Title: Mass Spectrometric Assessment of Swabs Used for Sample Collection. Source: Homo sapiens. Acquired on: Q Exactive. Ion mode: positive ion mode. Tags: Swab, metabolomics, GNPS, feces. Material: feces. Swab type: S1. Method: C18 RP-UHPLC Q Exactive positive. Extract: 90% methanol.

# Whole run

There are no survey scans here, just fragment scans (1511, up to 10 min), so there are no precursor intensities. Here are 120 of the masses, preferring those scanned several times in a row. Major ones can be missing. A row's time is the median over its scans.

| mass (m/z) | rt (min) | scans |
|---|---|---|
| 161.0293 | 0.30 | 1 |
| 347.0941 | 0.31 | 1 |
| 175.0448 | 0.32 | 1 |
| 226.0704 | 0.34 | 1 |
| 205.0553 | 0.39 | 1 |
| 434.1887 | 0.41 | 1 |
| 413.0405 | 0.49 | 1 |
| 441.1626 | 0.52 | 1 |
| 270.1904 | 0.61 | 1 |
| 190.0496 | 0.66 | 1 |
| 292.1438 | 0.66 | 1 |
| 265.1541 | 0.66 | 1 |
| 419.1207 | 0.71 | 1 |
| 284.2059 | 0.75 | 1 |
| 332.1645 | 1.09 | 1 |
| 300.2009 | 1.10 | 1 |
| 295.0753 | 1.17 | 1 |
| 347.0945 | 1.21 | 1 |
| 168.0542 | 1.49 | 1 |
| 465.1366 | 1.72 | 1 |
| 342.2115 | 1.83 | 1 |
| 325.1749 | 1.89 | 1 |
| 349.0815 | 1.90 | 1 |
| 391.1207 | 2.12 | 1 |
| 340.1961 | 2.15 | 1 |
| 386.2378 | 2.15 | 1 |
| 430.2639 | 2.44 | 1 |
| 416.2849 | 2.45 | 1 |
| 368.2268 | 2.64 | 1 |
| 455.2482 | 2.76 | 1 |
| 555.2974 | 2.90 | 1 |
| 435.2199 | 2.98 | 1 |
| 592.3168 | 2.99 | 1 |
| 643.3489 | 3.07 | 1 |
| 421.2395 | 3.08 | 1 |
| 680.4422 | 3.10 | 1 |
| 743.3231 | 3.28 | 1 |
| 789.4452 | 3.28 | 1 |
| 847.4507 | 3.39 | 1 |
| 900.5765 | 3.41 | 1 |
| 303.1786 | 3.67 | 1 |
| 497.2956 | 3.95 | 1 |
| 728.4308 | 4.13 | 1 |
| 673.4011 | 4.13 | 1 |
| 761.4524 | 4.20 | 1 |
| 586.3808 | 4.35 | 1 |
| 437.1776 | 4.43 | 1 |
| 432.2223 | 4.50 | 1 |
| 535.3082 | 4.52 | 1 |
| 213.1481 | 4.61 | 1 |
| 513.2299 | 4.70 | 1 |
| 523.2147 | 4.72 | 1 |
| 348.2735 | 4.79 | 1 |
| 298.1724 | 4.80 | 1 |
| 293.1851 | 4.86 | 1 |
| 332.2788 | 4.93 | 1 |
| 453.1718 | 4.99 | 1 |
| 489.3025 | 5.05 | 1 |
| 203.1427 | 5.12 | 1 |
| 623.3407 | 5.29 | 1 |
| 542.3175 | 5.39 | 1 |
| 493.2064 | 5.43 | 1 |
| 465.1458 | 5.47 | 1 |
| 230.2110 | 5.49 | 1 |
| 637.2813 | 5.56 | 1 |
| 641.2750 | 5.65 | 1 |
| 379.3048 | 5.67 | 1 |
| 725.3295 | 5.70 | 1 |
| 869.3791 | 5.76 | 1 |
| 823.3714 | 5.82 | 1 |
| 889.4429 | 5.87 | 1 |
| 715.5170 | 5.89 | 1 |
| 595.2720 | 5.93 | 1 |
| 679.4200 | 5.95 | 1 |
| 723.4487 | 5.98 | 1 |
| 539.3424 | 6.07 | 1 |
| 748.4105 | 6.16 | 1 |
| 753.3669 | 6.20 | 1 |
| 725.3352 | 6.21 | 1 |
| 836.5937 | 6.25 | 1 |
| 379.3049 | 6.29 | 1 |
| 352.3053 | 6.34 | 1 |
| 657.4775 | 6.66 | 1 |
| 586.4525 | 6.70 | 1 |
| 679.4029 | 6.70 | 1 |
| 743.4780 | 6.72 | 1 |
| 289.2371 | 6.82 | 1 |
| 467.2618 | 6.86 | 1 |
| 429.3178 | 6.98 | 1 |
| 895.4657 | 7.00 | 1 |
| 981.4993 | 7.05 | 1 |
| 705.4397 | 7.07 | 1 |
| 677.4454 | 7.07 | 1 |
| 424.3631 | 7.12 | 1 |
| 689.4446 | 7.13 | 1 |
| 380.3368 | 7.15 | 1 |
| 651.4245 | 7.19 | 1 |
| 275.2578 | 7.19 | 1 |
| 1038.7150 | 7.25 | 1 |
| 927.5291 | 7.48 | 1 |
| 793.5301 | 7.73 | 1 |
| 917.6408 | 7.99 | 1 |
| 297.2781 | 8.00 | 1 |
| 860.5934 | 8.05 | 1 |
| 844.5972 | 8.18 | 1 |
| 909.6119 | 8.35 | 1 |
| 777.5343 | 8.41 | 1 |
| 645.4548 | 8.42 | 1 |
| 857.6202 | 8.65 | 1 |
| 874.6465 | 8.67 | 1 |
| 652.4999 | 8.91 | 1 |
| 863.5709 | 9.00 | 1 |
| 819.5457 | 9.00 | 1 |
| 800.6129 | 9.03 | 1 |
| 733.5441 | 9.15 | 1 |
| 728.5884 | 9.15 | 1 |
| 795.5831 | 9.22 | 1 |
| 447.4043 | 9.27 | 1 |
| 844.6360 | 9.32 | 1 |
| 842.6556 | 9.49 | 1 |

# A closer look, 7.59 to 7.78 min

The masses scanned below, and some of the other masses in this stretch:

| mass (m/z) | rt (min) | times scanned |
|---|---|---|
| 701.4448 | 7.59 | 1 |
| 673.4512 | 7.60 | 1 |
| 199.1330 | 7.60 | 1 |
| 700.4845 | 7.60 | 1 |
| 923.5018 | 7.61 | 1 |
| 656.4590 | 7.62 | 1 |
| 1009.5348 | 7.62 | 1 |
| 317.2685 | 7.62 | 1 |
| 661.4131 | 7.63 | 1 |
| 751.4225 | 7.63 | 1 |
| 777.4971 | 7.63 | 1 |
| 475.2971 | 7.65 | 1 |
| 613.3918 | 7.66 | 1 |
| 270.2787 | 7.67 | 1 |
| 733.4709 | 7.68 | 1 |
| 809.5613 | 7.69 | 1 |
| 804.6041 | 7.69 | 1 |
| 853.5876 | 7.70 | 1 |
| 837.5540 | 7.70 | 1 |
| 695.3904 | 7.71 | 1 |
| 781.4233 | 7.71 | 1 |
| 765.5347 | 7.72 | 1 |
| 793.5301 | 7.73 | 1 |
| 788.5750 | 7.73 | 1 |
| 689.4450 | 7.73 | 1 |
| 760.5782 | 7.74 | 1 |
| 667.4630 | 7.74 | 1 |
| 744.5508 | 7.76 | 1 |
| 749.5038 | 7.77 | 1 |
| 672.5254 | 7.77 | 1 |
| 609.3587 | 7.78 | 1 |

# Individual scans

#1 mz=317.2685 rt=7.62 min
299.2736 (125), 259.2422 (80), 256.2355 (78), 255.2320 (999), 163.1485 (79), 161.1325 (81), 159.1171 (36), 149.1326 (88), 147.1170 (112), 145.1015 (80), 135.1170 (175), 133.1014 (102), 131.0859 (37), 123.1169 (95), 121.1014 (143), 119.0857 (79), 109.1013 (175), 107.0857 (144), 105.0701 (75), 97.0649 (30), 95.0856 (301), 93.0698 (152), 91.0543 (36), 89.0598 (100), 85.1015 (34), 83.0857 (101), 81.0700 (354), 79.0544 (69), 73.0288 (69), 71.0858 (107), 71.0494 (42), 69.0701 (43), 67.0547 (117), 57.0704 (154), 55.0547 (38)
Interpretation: Likely formula C18H36O4 ([M+H]+, ion C18H37O4+). Confidence 0.97.
Peaks:
255.2320 C16H31O2+
163.1485 C12H19+
161.1325 C12H17+
149.1326 C11H17+
147.1170 C11H15+
145.1015 C11H13+
135.1170 C10H15+
123.1169 C9H15+
121.1014 C9H13+
119.0857 C9H11+
109.1013 C8H13+
107.0857 C8H11+
105.0701 C8H9+
95.0856 C7H11+
93.0698 C7H9+
83.0857 C6H11+
81.0700 C6H9+
79.0544 C6H7+
73.0288 C3H5O2+
71.0858 C5H11+
71.0494 C4H7O+
69.0701 C5H9+
67.0547 C5H7+
57.0704 C4H9+
Chance of each structure for C18H36O4 [M+H]+:
26% 2-(2-hydroxyethoxy)ethyl tetradecanoate, CCCCCCCCCCCCCC(=O)OCCOCCO
74% something else

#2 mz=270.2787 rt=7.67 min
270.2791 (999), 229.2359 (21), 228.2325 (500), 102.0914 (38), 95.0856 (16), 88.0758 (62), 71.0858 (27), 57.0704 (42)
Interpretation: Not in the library, but it fragments like 3-methylbutan-1-amine tetradecanoyl chloride (CCCCCCCCCCCCCC(=O)NCCC(C)C) offset by -28.0313 = -C2H4. 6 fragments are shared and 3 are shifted. So [M+H]+ of C17H35NO. Suggests C2H4 fewer (chain two carbons shorter).
Peaks:
270.2791 C17H36NO+ precursor
228.2325 C14H30NO+
102.0914 C5H12NO+
88.0758 C4H10NO+
71.0858 C5H11+
57.0704 C4H9+

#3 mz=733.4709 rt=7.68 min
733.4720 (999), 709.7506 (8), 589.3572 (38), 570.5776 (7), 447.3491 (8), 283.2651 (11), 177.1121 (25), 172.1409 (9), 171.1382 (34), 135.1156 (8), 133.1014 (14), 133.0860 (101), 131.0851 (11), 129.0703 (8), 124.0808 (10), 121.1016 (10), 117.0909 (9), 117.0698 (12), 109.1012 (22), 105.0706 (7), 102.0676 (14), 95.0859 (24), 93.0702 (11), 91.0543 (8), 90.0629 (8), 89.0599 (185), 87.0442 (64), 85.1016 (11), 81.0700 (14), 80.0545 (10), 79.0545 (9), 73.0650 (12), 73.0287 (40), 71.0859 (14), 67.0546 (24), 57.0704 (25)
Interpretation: Tentative composition C36H70NaO13+. This ion alone may not settle the call. Confidence 0.72.
Peaks:
733.4720 C36H70NaO13+ precursor
589.3572 C28H54NaO11+
171.1382 C10H19O2+
129.0703 C10H9+
121.1016 C9H13+
117.0909 C6H13O2+
117.0698 C9H9+
109.1012 C8H13+
95.0859 C7H11+
93.0702 C7H9+
91.0543 C7H7+
89.0599 C4H9O2+
87.0442 C4H7O2+
85.1016 C6H13+
81.0700 C6H9+
79.0545 C6H7+
73.0650 C4H9O+
73.0287 C3H5O2+
71.0859 C5H11+
67.0546 C5H7+
57.0704 C4H9+

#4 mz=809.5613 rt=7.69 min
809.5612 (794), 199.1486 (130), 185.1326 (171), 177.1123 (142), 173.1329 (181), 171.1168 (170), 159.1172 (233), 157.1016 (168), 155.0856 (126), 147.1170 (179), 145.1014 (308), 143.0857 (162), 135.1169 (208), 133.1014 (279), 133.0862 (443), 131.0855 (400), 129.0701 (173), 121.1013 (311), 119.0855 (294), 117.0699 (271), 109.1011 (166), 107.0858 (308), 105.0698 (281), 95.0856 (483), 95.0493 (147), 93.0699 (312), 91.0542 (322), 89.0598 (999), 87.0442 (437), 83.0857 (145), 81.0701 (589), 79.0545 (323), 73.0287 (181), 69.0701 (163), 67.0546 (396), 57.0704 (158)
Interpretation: Likely formula C40H82O14 ([M+Na]+, ion C40H82NaO14+). This ion alone may not settle the call. Confidence 0.84.
Peaks:
809.5612 C40H82NaO14+ precursor
199.1486 C15H19+
185.1326 C14H17+
173.1329 C13H17+
171.1168 C13H15+
159.1172 C12H15+
157.1016 C12H13+
155.0856 C12H11+
147.1170 C11H15+
145.1014 C11H13+
143.0857 C11H11+
135.1169 C10H15+
129.0701 C10H9+
121.1013 C9H13+
119.0855 C9H11+
117.0699 C9H9+
109.1011 C8H13+
107.0858 C8H11+
105.0698 C8H9+
95.0856 C7H11+
95.0493 C6H7O+
93.0699 C7H9+
91.0542 C7H7+
89.0598 C4H9O2+
87.0442 C4H7O2+
83.0857 C6H11+
81.0701 C6H9+
79.0545 C6H7+
73.0287 C3H5O2+
69.0701 C5H9+
67.0546 C5H7+
57.0704 C4H9+

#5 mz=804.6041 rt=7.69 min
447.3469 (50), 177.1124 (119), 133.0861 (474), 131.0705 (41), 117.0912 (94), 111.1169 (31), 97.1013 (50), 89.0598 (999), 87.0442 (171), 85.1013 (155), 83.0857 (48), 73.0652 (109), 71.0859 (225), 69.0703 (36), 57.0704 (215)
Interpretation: Comes out with scan 4, and together they fit one molecule, C40H82O14, as [M+Na]+ there and [M+NH4]+ here. [M+NH4]+ of C40H82O14; a weak lead is CCCCCCCCCCCCCCOCCOCCOCCOCCOCCOCCOCCOCCOCCOCCOCCOCCOCCO or something close to it. Confidence 0.51. Likely class: Organooxygen compounds.
Peaks:
131.0705 C6H11O3+
117.0912 C6H13O2+
97.1013 C7H13+
89.0598 C4H9O2+
87.0442 C4H7O2+
85.1013 C6H13+
83.0857 C6H11+
73.0652 C4H9O+
71.0859 C5H11+
57.0704 C4H9+

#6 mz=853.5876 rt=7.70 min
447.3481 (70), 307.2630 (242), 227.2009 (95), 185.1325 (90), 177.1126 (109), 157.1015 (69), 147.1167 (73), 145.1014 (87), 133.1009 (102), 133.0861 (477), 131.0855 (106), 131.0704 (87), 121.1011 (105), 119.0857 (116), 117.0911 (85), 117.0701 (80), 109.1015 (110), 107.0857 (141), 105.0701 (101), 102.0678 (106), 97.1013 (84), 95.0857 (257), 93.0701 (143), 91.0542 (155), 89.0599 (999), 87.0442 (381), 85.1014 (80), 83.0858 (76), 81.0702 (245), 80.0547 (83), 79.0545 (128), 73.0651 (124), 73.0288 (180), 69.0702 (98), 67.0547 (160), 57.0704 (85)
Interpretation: Tentative composition C42H86NaO15+. This ion alone may not settle the call. Confidence 0.62.
Peaks:
447.3481 C28H47O4+
307.2630 C20H35O2+
227.2009 C14H27O2+
185.1325 C14H17+
157.1015 C12H13+
147.1167 C11H15+
145.1014 C11H13+
131.0704 C6H11O3+
121.1011 C9H13+
119.0857 C9H11+
117.0911 C6H13O2+
117.0701 C9H9+
109.1015 C8H13+
107.0857 C8H11+
105.0701 C8H9+
97.1013 C7H13+
95.0857 C7H11+
93.0701 C7H9+
91.0542 C7H7+
89.0599 C4H9O2+
87.0442 C4H7O2+
85.1014 C6H13+
83.0858 C6H11+
81.0702 C6H9+
79.0545 C6H7+
73.0651 C4H9O+
73.0288 C3H5O2+
69.0702 C5H9+
67.0547 C5H7+
57.0704 C4H9+

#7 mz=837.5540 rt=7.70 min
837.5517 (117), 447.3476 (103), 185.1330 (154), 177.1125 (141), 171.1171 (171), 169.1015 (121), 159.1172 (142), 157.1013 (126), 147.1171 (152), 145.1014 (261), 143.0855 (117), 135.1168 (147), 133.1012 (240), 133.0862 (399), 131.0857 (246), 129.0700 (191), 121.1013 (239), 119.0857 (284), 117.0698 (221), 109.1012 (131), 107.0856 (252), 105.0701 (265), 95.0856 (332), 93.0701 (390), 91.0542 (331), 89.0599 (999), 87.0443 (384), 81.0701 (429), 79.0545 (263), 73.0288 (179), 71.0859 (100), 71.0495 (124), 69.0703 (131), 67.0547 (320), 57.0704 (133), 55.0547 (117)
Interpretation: Low-mass fragments fit 171.1171 C13H15+, 169.1015 C13H13+, 159.1172 C12H15+, 157.1013 C12H13+, 147.1171 C11H15+, 145.1014 C11H13+, 143.0855 C11H11+, 135.1168 C10H15+, 129.0700 C10H9+, 121.1013 C9H13+, 119.0857 C9H11+, 117.0698 C9H9+, 109.1012 C8H13+, 107.0856 C8H11+, 105.0701 C8H9+, 95.0856 C7H11+, 93.0701 C7H9+, 91.0542 C7H7+, 89.0599 C4H9O2+, 87.0443 C4H7O2+, 81.0701 C6H9+, 79.0545 C6H7+, 73.0288 C3H5O2+, 71.0859 C5H11+, 71.0495 C4H7O+, 69.0703 C5H9+, 67.0547 C5H7+, 57.0704 C4H9+, 55.0547 C4H7+. Often a marker: 91.0542 (benzyl or tropylium), 89.0599 (polyethylene glycol unit); isomers are possible.

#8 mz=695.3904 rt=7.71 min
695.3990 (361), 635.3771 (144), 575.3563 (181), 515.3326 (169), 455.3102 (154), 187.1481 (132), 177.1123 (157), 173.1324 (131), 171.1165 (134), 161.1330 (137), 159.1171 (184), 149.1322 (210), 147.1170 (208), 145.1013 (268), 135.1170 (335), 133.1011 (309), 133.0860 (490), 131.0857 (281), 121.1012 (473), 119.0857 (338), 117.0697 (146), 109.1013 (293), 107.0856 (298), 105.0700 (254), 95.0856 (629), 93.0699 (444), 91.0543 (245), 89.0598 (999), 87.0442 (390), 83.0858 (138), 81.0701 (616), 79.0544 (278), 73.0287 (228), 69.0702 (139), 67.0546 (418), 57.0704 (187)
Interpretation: Candidate ion formulas, none certain: C37H60O10P+, score 0.32. Low-mass fragments fit 173.1324 C13H17+, 171.1165 C13H15+, 161.1330 C12H17+, 159.1171 C12H15+, 149.1322 C11H17+, 147.1170 C11H15+, 145.1013 C11H13+, 135.1170 C10H15+, 121.1012 C9H13+, 119.0857 C9H11+, 117.0697 C9H9+, 109.1013 C8H13+, 107.0856 C8H11+, 105.0700 C8H9+, 95.0856 C7H11+, 93.0699 C7H9+, 91.0543 C7H7+, 89.0598 C4H9O2+, 87.0442 C4H7O2+, 83.0858 C6H11+, 81.0701 C6H9+, 79.0544 C6H7+, 73.0287 C3H5O2+, 69.0702 C5H9+, 67.0546 C5H7+, 57.0704 C4H9+. Often a marker: 91.0543 (benzyl or tropylium), 89.0598 (polyethylene glycol unit); isomers are possible.

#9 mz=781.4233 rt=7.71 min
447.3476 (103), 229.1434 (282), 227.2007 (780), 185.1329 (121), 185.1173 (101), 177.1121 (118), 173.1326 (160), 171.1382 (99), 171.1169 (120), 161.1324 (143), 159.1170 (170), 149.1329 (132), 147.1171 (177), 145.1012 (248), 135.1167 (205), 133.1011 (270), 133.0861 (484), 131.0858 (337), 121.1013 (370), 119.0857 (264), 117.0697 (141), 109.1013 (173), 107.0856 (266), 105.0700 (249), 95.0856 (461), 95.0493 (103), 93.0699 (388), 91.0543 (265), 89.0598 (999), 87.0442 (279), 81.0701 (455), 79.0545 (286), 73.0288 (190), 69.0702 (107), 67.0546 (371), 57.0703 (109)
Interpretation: Low-mass fragments fit 173.1326 C13H17+, 171.1382 C10H19O2+, 171.1169 C13H15+, 161.1324 C12H17+, 159.1170 C12H15+, 149.1329 C11H17+, 147.1171 C11H15+, 145.1012 C11H13+, 135.1167 C10H15+, 121.1013 C9H13+, 119.0857 C9H11+, 117.0697 C9H9+, 109.1013 C8H13+, 107.0856 C8H11+, 105.0700 C8H9+, 95.0856 C7H11+, 95.0493 C6H7O+, 93.0699 C7H9+, 91.0543 C7H7+, 89.0598 C4H9O2+, 87.0442 C4H7O2+, 81.0701 C6H9+, 79.0545 C6H7+, 73.0288 C3H5O2+, 69.0702 C5H9+, 67.0546 C5H7+, 57.0703 C4H9+. Often a marker: 91.0543 (benzyl or tropylium), 89.0598 (polyethylene glycol unit); isomers are possible.

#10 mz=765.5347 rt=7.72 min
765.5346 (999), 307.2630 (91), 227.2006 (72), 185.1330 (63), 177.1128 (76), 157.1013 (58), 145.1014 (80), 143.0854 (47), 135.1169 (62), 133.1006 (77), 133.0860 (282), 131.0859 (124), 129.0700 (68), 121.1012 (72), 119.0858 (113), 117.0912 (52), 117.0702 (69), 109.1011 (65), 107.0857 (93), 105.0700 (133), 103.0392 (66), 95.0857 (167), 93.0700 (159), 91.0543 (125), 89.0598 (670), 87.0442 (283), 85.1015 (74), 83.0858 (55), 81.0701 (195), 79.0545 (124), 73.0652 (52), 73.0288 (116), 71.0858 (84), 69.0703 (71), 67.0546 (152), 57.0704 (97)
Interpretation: Tentative composition C38H78NaO13+. This ion alone may not settle the call. Confidence 0.57.
Peaks:
765.5346 C38H78NaO13+ precursor
307.2630 C20H35O2+
227.2006 C14H27O2+
185.1330 C14H17+
157.1013 C12H13+
145.1014 C11H13+
143.0854 C11H11+
135.1169 C10H15+
129.0700 C10H9+
121.1012 C9H13+
119.0858 C9H11+
117.0912 C6H13O2+
117.0702 C9H9+
109.1011 C8H13+
107.0857 C8H11+
105.0700 C8H9+
103.0392 C4H7O3+
95.0857 C7H11+
93.0700 C7H9+
91.0543 C7H7+
89.0598 C4H9O2+
87.0442 C4H7O2+
85.1015 C6H13+
83.0858 C6H11+
81.0701 C6H9+
79.0545 C6H7+
73.0652 C4H9O+
73.0288 C3H5O2+
71.0858 C5H11+
69.0703 C5H9+
67.0546 C5H7+
57.0704 C4H9+

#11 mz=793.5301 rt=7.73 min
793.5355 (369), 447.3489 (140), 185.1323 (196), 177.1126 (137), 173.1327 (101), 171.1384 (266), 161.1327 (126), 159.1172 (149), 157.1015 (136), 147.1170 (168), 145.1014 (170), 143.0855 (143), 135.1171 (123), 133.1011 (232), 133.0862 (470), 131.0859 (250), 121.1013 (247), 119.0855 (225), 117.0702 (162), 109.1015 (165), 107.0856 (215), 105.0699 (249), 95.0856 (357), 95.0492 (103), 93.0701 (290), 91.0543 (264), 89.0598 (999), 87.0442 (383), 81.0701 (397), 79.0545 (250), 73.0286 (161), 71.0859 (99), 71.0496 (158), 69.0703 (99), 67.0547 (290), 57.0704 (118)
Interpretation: Low-mass fragments fit 173.1327 C13H17+, 171.1384 C10H19O2+, 161.1327 C12H17+, 159.1172 C12H15+, 157.1015 C12H13+, 147.1170 C11H15+, 145.1014 C11H13+, 143.0855 C11H11+, 135.1171 C10H15+, 121.1013 C9H13+, 119.0855 C9H11+, 117.0702 C9H9+, 109.1015 C8H13+, 107.0856 C8H11+, 105.0699 C8H9+, 95.0856 C7H11+, 95.0492 C6H7O+, 93.0701 C7H9+, 91.0543 C7H7+, 89.0598 C4H9O2+, 87.0442 C4H7O2+, 81.0701 C6H9+, 79.0545 C6H7+, 73.0286 C3H5O2+, 71.0859 C5H11+, 71.0496 C4H7O+, 69.0703 C5H9+, 67.0547 C5H7+, 57.0704 C4H9+. Often a marker: 91.0543 (benzyl or tropylium), 89.0598 (polyethylene glycol unit); isomers are possible.

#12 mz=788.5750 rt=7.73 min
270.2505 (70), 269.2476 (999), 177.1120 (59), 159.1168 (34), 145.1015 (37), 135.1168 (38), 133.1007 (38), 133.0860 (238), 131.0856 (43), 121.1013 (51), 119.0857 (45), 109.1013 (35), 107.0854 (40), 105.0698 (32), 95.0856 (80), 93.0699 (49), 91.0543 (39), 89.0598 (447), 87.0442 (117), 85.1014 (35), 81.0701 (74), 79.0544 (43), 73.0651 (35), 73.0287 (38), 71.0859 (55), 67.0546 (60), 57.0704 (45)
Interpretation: Tentative composition C39H82NO14+. Confidence 0.51.
Peaks:
269.2476 C17H33O2+
121.1013 C9H13+
119.0857 C9H11+
95.0856 C7H11+
93.0699 C7H9+
89.0598 C4H9O2+
87.0442 C4H7O2+
81.0701 C6H9+
79.0544 C6H7+
71.0859 C5H11+
67.0546 C5H7+
57.0704 C4H9+
Chance of each structure for C39H78O14 [M+NH4]+:
47% CCCCCCCCCCCCCCC(=O)OCCOCCOCCOCCOCCOCCOCCOCCOCCOCCOCCOCCO
53% something else

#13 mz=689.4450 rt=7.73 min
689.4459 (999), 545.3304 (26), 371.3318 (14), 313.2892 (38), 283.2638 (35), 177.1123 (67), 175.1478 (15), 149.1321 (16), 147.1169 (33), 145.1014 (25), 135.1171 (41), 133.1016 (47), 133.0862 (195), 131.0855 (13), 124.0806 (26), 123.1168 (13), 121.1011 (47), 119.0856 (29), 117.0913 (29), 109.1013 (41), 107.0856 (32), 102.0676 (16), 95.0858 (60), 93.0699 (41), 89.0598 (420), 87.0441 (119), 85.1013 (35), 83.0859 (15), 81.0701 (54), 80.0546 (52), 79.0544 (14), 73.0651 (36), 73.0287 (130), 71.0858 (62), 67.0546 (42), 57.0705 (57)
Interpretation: Tentative composition C34H66NaO12+. A better scan would help confirm this. Confidence 0.73.
Peaks:
689.4459 C34H66NaO12+ precursor
545.3304 C26H50NaO10+
313.2892 C23H37+
283.2638 C18H35O2+
147.1169 C11H15+
145.1014 C11H13+
135.1171 C10H15+
121.1011 C9H13+
119.0856 C9H11+
117.0913 C6H13O2+
109.1013 C8H13+
107.0856 C8H11+
95.0858 C7H11+
93.0699 C7H9+
89.0598 C4H9O2+
87.0441 C4H7O2+
85.1013 C6H13+
81.0701 C6H9+
73.0651 C4H9O+
73.0287 C3H5O2+
71.0858 C5H11+
67.0546 C5H7+
57.0705 C4H9+

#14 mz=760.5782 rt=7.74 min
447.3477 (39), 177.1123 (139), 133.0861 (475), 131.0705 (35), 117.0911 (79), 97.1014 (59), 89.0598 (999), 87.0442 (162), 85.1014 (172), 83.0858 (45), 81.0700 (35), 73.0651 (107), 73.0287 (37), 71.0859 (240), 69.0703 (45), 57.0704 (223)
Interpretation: [M+NH4]+ of C38H78O13; a weak lead is CCCCCCCCCCCCCCOCCOCCOCCOCCOCCOCCOCCOCCOCCOCCOCCOCCO or something close to it. Confidence 0.52.
Peaks:
117.0911 C6H13O2+
97.1014 C7H13+
89.0598 C4H9O2+
87.0442 C4H7O2+
85.1014 C6H13+
83.0858 C6H11+
73.0651 C4H9O+
71.0859 C5H11+
69.0703 C5H9+
57.0704 C4H9+

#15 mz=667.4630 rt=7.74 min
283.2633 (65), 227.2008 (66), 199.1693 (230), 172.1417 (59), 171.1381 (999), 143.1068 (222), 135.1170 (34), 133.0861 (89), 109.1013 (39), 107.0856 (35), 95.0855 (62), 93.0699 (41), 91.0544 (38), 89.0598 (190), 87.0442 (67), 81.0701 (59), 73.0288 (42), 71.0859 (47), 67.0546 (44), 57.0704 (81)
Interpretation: [M+H]+ of C34H66O12; a weak lead is CCCCC(CC)C(=O)OCCOCCOCCOCCOCCOCCOCCOCCOCCOC(=O)C(CC)CCCC or something close to it. Confidence 0.50.
Peaks:
283.2633 C18H35O2+
227.2008 C14H27O2+
199.1693 C12H23O2+
171.1381 C10H19O2+
143.1068 C8H15O2+
95.0855 C7H11+
93.0699 C7H9+
89.0598 C4H9O2+
87.0442 C4H7O2+
81.0701 C6H9+
73.0288 C3H5O2+
71.0859 C5H11+
67.0546 C5H7+
57.0704 C4H9+

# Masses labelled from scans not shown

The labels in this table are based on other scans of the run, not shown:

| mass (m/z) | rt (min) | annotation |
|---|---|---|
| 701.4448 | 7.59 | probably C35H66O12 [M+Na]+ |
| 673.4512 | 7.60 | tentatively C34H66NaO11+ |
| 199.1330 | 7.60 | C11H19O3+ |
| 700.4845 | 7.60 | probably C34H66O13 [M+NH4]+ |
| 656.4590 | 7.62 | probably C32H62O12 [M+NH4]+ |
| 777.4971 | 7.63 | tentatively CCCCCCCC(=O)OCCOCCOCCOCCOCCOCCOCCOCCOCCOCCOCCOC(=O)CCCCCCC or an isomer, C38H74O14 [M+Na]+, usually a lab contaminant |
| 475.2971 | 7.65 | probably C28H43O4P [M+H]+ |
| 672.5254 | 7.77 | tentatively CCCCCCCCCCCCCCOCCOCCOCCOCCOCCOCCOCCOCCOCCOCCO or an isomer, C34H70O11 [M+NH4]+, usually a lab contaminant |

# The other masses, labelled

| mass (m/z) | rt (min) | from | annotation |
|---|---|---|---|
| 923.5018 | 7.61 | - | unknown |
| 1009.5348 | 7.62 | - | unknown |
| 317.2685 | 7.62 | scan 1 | probably C18H36O4 [M+H]+ |
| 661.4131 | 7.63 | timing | probably [M+Na]+ of the molecule that gives 656.4590 (C32H62O12) |
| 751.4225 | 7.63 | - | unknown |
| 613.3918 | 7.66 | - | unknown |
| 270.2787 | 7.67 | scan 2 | probably C17H35NO [M+H]+ |
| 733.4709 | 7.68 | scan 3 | tentatively C36H70NaO13+, in a PEG-type series, so probably a contaminant |
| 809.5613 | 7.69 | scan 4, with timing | probably [M+Na]+ of the molecule that gives 804.6041 (C40H82O14), usually a lab contaminant |
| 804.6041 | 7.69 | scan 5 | tentatively CCCCCCCCCCCCCCOCCOCCOCCOCCOCCOCCOCCOCCOCCOCCOCCOCCOCCO or an isomer, C40H82O14 [M+NH4]+, usually a lab contaminant |
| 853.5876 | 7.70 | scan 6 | tentatively C42H86NaO15+ |
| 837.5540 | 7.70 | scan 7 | unknown |
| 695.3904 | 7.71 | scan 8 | unknown |
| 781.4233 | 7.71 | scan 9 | unknown |
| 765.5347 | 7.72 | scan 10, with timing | probably [M+Na]+ of the molecule that gives 760.5782 (C38H78O13), usually a lab contaminant |
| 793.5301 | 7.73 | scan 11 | unknown |
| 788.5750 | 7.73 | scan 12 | tentatively C39H82NO14+ |
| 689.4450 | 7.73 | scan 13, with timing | probably [M+Na]+ of the molecule that gives 667.4630 (C34H66O12), usually a lab contaminant |
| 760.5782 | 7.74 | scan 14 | tentatively CCCCCCCCCCCCCCOCCOCCOCCOCCOCCOCCOCCOCCOCCOCCOCCOCCO or an isomer, C38H78O13 [M+NH4]+, usually a lab contaminant |
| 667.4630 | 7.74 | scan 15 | tentatively CCCCC(CC)C(=O)OCCOCCOCCOCCOCCOCCOCCOCCOCCOC(=O)C(CC)CCCC or an isomer, C34H66O12 [M+H]+, usually a lab contaminant |
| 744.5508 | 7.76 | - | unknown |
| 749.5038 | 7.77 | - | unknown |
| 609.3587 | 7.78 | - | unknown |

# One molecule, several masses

- At 7.62 min, 2 masses probably come from one molecule, C32H62O12: 656.4590 [M+NH4]+ and 661.4131 [M+Na]+.
- At 7.69 min, 2 masses probably come from one molecule, tentatively CCCCCCCCCCCCCCOCCOCCOCCOCCOCCOCCOCCOCCOCCOCCOCCOCCOCCO or an isomer (C40H82O14), usually a lab contaminant: 804.6041 [M+NH4]+ and 809.5613 [M+Na]+.
- At 7.74 min, 2 masses probably come from one molecule, tentatively CCCCCCCCCCCCCCOCCOCCOCCOCCOCCOCCOCCOCCOCCOCCOCCOCCO or an isomer (C38H78O13), usually a lab contaminant: 760.5782 [M+NH4]+ and 765.5347 [M+Na]+.
- At 7.74 min, 2 masses probably come from one molecule, tentatively CCCCC(CC)C(=O)OCCOCCOCCOCCOCCOCCOCCOCCOCCOC(=O)C(CC)CCCC or an isomer (C34H66O12), usually a lab contaminant: 667.4630 [M+H]+ and 689.4450 [M+Na]+.